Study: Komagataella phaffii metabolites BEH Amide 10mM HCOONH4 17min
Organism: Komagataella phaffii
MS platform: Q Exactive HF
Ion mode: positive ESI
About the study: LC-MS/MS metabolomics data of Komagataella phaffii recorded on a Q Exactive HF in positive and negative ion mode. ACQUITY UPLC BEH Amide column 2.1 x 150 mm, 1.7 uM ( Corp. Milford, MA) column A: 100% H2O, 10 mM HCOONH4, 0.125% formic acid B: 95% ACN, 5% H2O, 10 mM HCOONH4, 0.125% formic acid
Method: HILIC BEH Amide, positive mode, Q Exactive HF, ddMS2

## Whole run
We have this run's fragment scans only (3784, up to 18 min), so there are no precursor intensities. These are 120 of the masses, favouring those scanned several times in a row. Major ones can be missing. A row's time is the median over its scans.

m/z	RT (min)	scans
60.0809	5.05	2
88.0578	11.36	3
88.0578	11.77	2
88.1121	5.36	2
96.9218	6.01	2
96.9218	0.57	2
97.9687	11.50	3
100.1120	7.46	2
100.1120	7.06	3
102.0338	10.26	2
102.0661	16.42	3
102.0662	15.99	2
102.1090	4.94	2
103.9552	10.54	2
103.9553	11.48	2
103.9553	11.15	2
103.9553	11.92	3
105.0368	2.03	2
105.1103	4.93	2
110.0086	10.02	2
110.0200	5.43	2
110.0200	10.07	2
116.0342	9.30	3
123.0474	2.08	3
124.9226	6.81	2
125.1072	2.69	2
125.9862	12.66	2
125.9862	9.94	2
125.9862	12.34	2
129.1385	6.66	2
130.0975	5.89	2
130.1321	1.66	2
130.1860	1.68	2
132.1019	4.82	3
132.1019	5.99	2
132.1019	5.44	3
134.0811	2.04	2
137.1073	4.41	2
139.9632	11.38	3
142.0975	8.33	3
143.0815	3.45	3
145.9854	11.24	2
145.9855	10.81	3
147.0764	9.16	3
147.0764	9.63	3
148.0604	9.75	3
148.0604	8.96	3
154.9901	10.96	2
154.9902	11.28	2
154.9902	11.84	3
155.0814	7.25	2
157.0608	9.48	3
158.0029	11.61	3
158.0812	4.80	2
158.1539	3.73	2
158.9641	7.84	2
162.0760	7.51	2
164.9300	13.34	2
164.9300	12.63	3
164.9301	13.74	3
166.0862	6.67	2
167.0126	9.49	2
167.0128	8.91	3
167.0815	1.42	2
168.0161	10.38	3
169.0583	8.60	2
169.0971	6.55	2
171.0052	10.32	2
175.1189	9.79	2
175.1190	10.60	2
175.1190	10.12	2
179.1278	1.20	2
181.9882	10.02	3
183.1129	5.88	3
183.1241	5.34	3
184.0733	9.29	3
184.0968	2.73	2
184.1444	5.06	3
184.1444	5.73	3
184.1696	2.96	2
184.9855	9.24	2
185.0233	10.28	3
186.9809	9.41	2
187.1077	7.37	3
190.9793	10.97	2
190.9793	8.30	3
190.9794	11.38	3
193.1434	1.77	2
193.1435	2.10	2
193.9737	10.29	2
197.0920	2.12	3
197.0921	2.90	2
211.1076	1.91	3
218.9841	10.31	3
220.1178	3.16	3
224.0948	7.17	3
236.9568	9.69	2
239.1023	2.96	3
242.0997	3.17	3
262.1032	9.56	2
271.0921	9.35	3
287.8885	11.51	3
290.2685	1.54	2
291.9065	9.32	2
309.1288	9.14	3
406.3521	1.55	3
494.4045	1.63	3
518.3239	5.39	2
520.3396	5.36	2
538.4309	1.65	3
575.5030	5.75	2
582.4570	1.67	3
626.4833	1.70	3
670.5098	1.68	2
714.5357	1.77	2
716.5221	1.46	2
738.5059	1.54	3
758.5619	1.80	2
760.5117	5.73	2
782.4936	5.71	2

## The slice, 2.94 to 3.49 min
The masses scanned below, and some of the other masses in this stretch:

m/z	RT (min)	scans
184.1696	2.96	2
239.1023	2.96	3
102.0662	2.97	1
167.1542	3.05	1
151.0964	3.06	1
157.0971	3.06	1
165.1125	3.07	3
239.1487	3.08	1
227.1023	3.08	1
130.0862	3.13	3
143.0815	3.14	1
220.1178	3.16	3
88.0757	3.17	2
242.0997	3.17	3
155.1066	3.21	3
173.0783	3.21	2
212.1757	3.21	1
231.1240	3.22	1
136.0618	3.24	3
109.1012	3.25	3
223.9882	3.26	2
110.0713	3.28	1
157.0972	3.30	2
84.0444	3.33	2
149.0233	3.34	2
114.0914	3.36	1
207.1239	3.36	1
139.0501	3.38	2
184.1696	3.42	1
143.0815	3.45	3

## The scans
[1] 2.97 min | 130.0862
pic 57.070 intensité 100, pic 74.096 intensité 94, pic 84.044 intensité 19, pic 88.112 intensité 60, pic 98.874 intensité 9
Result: Likely formula C6H11NO2 ([M+H]+, ion C6H12NO2+).
Fragment ions:
m/z 84.044 C4H6NO+
m/z 74.096 C4H12N+
m/z 57.070 C4H9+

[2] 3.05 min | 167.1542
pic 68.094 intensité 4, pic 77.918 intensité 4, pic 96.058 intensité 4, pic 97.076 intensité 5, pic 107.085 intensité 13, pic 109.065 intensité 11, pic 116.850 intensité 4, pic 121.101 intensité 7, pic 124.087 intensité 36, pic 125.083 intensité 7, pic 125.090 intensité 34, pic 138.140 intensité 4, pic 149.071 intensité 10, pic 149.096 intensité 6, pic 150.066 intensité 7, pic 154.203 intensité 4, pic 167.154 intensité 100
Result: Tentative composition C10H19N2+. This spectrum alone may not be enough to confirm it.

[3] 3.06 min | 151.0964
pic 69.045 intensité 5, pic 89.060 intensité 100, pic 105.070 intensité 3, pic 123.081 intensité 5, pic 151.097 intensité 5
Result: [M+H]+ of C6H14O4; a weak lead is Triethylene glycol, OCCOCCOCCO or something close to it. Likely class: Organooxygen compounds.
Chance of each structure for C6H14O4 [M+H]+:
Triethylene glycol, OCCOCCOCCO: 0.47
other: 0.53
Fragment ions:
m/z 151.097 C6H15O4+ (precursor)
m/z 89.060 C4H9O2+

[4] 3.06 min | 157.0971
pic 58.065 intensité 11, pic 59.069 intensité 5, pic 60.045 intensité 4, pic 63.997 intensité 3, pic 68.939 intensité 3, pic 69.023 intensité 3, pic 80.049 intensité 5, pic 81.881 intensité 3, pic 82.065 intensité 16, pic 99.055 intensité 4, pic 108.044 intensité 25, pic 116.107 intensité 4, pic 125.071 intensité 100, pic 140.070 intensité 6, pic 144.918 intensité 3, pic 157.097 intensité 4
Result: Likely formula C7H12N2O2 ([M+H]+, ion C7H13N2O2+).
Fragment ions:
m/z 157.097 C7H13N2O2+ (precursor)
m/z 140.070 C7H10NO2+
m/z 125.071 C6H9N2O+
m/z 108.044 C6H6NO+
m/z 99.055 C4H7N2O+
m/z 82.065 C5H8N+
m/z 80.049 C5H6N+
m/z 58.065 C3H8N+

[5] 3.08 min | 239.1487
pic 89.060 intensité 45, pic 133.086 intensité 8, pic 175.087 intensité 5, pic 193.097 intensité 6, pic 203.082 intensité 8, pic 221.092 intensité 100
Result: Tentative composition C10H23O6+. Much of the strong signal is not assigned to this ion.

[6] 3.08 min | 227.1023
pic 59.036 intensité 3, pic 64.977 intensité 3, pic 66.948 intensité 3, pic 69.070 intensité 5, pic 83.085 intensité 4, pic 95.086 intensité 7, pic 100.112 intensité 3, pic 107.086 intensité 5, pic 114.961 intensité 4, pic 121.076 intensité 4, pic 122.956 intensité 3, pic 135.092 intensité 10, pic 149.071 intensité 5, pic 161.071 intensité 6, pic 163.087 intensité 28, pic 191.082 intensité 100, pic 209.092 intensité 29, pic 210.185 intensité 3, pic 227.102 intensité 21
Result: Likely formula C10H14N2O4 ([M+H]+, ion C10H15N2O4+).
Fragment ions:
m/z 227.102 C10H15N2O4+ (precursor)
m/z 209.092 C10H13N2O3+
m/z 191.082 C10H11N2O2+
m/z 163.087 C9H11N2O+
m/z 161.071 C9H9N2O+
m/z 149.071 C8H9N2O+
m/z 135.092 C8H11N2+
m/z 107.086 C8H11+
m/z 95.086 C7H11+
m/z 69.070 C5H9+

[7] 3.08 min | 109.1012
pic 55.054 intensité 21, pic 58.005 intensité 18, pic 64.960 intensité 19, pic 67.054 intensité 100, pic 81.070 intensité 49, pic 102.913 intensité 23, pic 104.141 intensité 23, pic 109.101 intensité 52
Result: Ion formula C8H13+; adduct and structure open.
Fragment ions:
m/z 109.101 C8H13+ (precursor)
m/z 81.070 C6H9+
m/z 67.054 C5H7+
m/z 55.054 C4H7+

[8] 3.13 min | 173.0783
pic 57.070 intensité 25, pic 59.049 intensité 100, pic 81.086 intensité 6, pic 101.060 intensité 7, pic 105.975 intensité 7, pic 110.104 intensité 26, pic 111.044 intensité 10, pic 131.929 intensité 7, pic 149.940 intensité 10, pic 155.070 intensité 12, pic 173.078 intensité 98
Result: Tentative composition C6H14NaO4+.
Fragment ions:
m/z 173.078 C6H14NaO4+ (precursor)
m/z 101.060 C5H9O2+
m/z 59.049 C3H7O+
m/z 57.070 C4H9+

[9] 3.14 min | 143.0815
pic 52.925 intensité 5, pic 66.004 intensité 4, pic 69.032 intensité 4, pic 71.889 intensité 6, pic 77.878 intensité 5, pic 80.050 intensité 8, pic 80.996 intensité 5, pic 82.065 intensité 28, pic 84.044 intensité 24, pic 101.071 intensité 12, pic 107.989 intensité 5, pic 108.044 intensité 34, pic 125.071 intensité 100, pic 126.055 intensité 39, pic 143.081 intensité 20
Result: Likely formula C6H10N2O2 ([M+H]+, ion C6H11N2O2+).
Fragment ions:
m/z 143.081 C6H11N2O2+ (precursor)
m/z 126.055 C6H8NO2+
m/z 125.071 C6H9N2O+
m/z 108.044 C6H6NO+
m/z 101.071 C4H9N2O+
m/z 84.044 C4H6NO+
m/z 82.065 C5H8N+
m/z 80.050 C5H6N+

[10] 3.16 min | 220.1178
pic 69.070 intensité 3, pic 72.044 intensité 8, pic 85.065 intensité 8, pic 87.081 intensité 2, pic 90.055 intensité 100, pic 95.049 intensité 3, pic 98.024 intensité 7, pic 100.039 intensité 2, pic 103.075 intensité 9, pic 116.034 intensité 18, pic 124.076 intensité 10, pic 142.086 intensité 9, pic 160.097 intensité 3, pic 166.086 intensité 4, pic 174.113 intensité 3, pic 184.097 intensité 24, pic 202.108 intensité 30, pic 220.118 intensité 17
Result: Level 2: pantothenic acid | C9H17NO5 | [M+H]+ | CC(C)(CO)C(O)C(=O)NCCC(=O)O.
Fragment ions:
m/z 220.118 C9H18NO5+ (precursor)
m/z 202.108 C9H16NO4+
m/z 184.097 C9H14NO3+
m/z 174.113 C8H16NO3+
m/z 166.086 C9H12NO2+
m/z 160.097 C7H14NO3+
m/z 142.086 C7H12NO2+
m/z 124.076 C7H10NO+
m/z 116.034 C4H6NO3+
m/z 103.075 C5H11O2+
m/z 100.039 C4H6NO2+
m/z 98.024 C4H4NO2+
m/z 95.049 C6H7O+
m/z 90.055 C3H8NO2+
m/z 87.081 C5H11O+
m/z 85.065 C5H9O+
m/z 72.044 C3H6NO+
m/z 69.070 C5H9+

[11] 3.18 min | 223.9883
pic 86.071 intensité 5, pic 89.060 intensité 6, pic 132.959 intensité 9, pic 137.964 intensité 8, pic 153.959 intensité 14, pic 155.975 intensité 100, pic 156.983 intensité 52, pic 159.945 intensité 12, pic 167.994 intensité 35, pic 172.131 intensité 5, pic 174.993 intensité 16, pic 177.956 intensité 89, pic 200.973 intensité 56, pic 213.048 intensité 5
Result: Reads as inorganic or metal-containing ion.

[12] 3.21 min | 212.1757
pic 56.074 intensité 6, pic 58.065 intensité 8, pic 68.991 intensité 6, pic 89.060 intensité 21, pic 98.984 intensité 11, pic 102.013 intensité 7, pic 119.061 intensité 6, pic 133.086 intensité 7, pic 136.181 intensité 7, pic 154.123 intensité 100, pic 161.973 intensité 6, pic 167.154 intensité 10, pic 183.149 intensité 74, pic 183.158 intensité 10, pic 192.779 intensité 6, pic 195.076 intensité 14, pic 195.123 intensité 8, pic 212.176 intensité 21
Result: Ion formula C11H22N3O+; adduct and structure open. This ion alone may not settle the call.
Fragment ions:
m/z 212.176 C11H22N3O+ (precursor)
m/z 183.149 C10H19N2O+
m/z 167.154 C10H19N2+
m/z 154.123 C9H16NO+
m/z 58.065 C3H8N+

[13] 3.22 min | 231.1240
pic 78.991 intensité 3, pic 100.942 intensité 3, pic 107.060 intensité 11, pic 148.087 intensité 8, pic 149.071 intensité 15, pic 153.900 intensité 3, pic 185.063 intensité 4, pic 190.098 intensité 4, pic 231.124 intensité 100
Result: Likely formula C12H14N4O ([M+H]+, ion C12H15N4O+).
Fragment ions:
m/z 231.124 C12H15N4O+ (precursor)
m/z 190.098 C10H12N3O+
m/z 149.071 C8H9N2O+
m/z 148.087 C8H10N3+
m/z 107.060 C6H7N2+

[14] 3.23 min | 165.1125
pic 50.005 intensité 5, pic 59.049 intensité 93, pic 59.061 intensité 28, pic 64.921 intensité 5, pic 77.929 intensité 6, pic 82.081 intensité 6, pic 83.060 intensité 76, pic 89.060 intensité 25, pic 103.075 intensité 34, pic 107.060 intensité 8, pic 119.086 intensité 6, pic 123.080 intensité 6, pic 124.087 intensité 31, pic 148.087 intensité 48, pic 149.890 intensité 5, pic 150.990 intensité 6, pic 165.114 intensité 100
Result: The ion at 83.060 would be the monomer if this is a proton-bound dimer. Precursor loses NH3 to 148.087. Small ions: 148.087 C8H10N3+, 124.087 C6H10N3+, 107.060 C6H7N2+, 103.075 C5H11O2+, 89.060 C4H9O2+, 83.060 C4H7N2+, 59.061 C2H7N2+, 59.049 C3H7O+. Often a marker: 89.060 (polyethylene glycol unit); isomers are possible. Formula: undetermined. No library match.

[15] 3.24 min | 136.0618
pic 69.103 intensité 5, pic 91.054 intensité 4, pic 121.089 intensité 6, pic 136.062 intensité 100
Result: Tentative composition C5H6N5+.

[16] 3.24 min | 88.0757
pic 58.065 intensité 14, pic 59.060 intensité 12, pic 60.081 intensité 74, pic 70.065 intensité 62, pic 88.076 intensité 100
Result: Likely formula C4H9NO ([M+H]+, ion C4H10NO+).
Chance of each structure for C4H9NO [M+H]+:
Morpholine, C1COCCN1: 0.36
3-aminobut-3-en-2-ol, C=C(N)C(C)O: 0.14
1-ethylaziridin-2-ol, CCN1CC1O: 0.13
2-(1-Aziridinyl)ethanol, OCCN1CC1: 0.03
other: 0.34
Fragment ions:
m/z 88.076 C4H10NO+ (precursor)
m/z 70.065 C4H8N+
m/z 60.081 C3H10N+
m/z 58.065 C3H8N+

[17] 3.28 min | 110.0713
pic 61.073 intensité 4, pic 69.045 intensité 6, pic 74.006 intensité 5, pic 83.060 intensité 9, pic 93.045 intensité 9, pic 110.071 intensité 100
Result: Ion formula C5H8N3+; adduct and structure open.
Fragment ions:
m/z 110.071 C5H8N3+ (precursor)
m/z 93.045 C5H5N2+
m/z 83.060 C4H7N2+
m/z 69.045 C3H5N2+

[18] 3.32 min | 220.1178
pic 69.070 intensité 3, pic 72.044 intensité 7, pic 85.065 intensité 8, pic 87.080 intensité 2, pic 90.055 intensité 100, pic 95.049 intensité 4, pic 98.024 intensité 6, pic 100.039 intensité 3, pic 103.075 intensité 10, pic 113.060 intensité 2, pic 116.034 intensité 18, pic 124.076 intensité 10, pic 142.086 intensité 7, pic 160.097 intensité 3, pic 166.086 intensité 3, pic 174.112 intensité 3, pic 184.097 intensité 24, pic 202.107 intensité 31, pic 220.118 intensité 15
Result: [M+H]+ of pantothenic acid (C9H17NO5); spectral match. OC(C(=O)NCCC(=O)O)C(C)(C)CO.
Fragment ions:
m/z 220.118 C9H18NO5+ (precursor)
m/z 202.107 C9H16NO4+
m/z 184.097 C9H14NO3+
m/z 174.112 C8H16NO3+
m/z 166.086 C9H12NO2+
m/z 160.097 C7H14NO3+
m/z 142.086 C7H12NO2+
m/z 124.076 C7H10NO+
m/z 116.034 C4H6NO3+
m/z 113.060 C6H9O2+
m/z 103.075 C5H11O2+
m/z 100.039 C4H6NO2+
m/z 98.024 C4H4NO2+
m/z 95.049 C6H7O+
m/z 90.055 C3H8NO2+
m/z 87.080 C5H11O+
m/z 85.065 C5H9O+
m/z 72.044 C3H6NO+
m/z 69.070 C5H9+

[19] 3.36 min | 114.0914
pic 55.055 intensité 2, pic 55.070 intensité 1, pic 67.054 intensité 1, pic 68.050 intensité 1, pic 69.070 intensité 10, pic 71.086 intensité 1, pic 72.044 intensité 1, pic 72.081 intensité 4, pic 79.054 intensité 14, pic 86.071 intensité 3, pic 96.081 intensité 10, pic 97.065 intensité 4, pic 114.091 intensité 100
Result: Ion formula C6H12NO+; adduct and structure open.
Fragment ions:
m/z 114.091 C6H12NO+ (precursor)
m/z 97.065 C6H9O+
m/z 96.081 C6H10N+
m/z 79.054 C6H7+
m/z 72.081 C4H10N+
m/z 72.044 C3H6NO+
m/z 71.086 C5H11+
m/z 69.070 C5H9+
m/z 68.050 C4H6N+
m/z 67.054 C5H7+
m/z 55.055 C4H7+

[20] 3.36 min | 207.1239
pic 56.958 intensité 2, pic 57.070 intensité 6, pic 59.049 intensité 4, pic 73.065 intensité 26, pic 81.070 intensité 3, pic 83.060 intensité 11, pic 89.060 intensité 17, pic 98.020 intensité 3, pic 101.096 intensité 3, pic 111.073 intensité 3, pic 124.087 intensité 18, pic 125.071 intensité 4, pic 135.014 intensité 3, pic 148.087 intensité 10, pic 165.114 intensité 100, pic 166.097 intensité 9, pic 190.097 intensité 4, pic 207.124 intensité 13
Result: Ion formula C10H15N4O+; adduct and structure open.
Fragment ions:
m/z 207.124 C10H15N4O+ (precursor)
m/z 166.097 C8H12N3O+
m/z 165.114 C8H13N4+
m/z 148.087 C8H10N3+
m/z 124.087 C6H10N3+
m/z 83.060 C4H7N2+
m/z 73.065 C4H9O+
m/z 59.049 C3H7O+
m/z 57.070 C4H9+

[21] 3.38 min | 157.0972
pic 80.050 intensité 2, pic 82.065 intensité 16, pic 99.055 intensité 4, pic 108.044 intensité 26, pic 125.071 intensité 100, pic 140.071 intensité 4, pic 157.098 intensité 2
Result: Likely formula C7H12N2O2 ([M+H]+, ion C7H13N2O2+).
Fragment ions:
m/z 157.098 C7H13N2O2+ (precursor)
m/z 125.071 C6H9N2O+
m/z 108.044 C6H6NO+
m/z 82.065 C5H8N+

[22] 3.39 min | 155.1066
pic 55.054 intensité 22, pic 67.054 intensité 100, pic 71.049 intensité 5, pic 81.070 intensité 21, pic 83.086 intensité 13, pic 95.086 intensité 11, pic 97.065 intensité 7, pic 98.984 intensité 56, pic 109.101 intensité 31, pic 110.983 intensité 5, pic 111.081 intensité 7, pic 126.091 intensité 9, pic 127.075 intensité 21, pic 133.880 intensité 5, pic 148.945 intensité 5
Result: Likely formula C9H14O2 ([M+H]+, ion C9H15O2+).
Fragment ions:
m/z 127.075 C7H11O2+
m/z 111.081 C7H11O+
m/z 109.101 C8H13+
m/z 97.065 C6H9O+
m/z 95.086 C7H11+
m/z 83.086 C6H11+
m/z 81.070 C6H9+
m/z 71.049 C4H7O+
m/z 67.054 C5H7+
m/z 55.054 C4H7+

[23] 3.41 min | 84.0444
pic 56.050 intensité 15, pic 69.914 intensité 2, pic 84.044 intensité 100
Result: Ion formula C4H6NO+; adduct and structure open. May be an in-source fragment.
Fragment ions:
m/z 84.044 C4H6NO+ (precursor)
m/z 56.050 C3H6N+

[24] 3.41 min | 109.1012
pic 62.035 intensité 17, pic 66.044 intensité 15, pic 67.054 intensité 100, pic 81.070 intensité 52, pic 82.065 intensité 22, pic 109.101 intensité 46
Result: Ion formula C8H13+; adduct and structure open.
Fragment ions:
m/z 109.101 C8H13+ (precursor)
m/z 81.070 C6H9+
m/z 67.054 C5H7+

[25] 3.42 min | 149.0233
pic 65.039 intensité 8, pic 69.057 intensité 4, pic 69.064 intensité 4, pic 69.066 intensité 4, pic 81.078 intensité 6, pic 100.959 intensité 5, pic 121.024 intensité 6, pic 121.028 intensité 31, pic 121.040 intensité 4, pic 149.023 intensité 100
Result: Ion formula C8H5O3+; adduct and structure open.
Fragment ions:
m/z 149.023 C8H5O3+ (precursor)
m/z 121.028 C7H5O2+
m/z 65.039 C5H5+

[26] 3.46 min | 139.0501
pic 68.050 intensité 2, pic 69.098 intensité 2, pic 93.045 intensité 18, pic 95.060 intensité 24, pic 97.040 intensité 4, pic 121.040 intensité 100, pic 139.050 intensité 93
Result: Urocanic acid, C6H6N2O2, [M+H]+, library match (level 2). SMILES O=C(O)C=Cc1cnc[nH]1. Class: Organoheterocyclic compounds > Azoles.
Fragment ions:
m/z 139.050 C6H7N2O2+ (precursor)
m/z 121.040 C6H5N2O+
m/z 97.040 C4H5N2O+
m/z 95.060 C5H7N2+
m/z 93.045 C5H5N2+
m/z 68.050 C4H6N+

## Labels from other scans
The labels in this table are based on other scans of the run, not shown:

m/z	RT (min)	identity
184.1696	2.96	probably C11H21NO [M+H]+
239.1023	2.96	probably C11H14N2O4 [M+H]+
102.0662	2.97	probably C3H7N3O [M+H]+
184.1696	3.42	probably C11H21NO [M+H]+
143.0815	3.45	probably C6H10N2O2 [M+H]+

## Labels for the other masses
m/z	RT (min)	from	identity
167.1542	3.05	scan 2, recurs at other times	tentatively C10H19N2+ (perhaps background, or a peak's tail)
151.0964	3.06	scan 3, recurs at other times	tentatively Triethylene glycol or an isomer, C6H14O4 [M+H]+, usually a lab contaminant (perhaps background, or a peak's tail)
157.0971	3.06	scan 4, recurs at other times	probably C7H12N2O2 [M+H]+ (perhaps background, or a peak's tail)
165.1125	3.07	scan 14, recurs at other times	unknown (perhaps background, or a peak's tail)
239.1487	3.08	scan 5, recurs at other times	tentatively C10H23O6+ (the spectrum may be mixed) (perhaps background, or a peak's tail)
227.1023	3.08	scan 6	probably C10H14N2O4 [M+H]+
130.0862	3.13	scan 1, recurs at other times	probably C6H11NO2 [M+H]+ (perhaps background, or a peak's tail)
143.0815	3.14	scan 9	probably C6H10N2O2 [M+H]+
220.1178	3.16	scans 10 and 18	putatively pantothenic acid, C9H17NO5 [M+H]+
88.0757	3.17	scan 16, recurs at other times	probably C4H9NO [M+H]+ (perhaps background, or a peak's tail)
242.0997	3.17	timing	probably [M+Na]+ of the molecule that gives 220.1178 (putatively pantothenic acid)
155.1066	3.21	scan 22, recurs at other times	probably C9H14O2 [M+H]+ (perhaps background, or a peak's tail)
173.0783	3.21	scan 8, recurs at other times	tentatively C6H14NaO4+ (perhaps background, or a peak's tail)
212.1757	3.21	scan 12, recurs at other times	probably C11H22N3O+ (perhaps background, or a peak's tail)
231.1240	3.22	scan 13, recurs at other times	probably C12H14N4O [M+H]+ (perhaps background, or a peak's tail)
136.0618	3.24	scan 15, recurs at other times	tentatively C5H6N5+ (perhaps background, or a peak's tail)
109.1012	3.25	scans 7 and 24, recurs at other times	C8H13+ (perhaps background, or a peak's tail)
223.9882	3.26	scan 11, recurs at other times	probably an inorganic or metal-containing ion (perhaps background, or a peak's tail)
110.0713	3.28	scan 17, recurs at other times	C5H8N3+ (perhaps background, or a peak's tail)
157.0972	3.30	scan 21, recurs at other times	probably C7H12N2O2 [M+H]+ (perhaps background, or a peak's tail)
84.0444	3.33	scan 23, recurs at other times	probably C4H6NO+ (perhaps background, or a peak's tail)
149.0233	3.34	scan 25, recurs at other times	C8H5O3+ (perhaps background, or a peak's tail)
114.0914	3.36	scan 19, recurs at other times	C6H12NO+ (perhaps background, or a peak's tail)
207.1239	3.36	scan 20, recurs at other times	C10H15N4O+ (perhaps background, or a peak's tail)
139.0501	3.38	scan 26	putatively Urocanic acid, C6H6N2O2 [M+H]+

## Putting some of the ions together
- At 3.16 min, 2 masses probably come from one molecule, putatively pantothenic acid (C9H17NO5): 220.1178 [M+H]+ and 242.0997 [M+Na]+.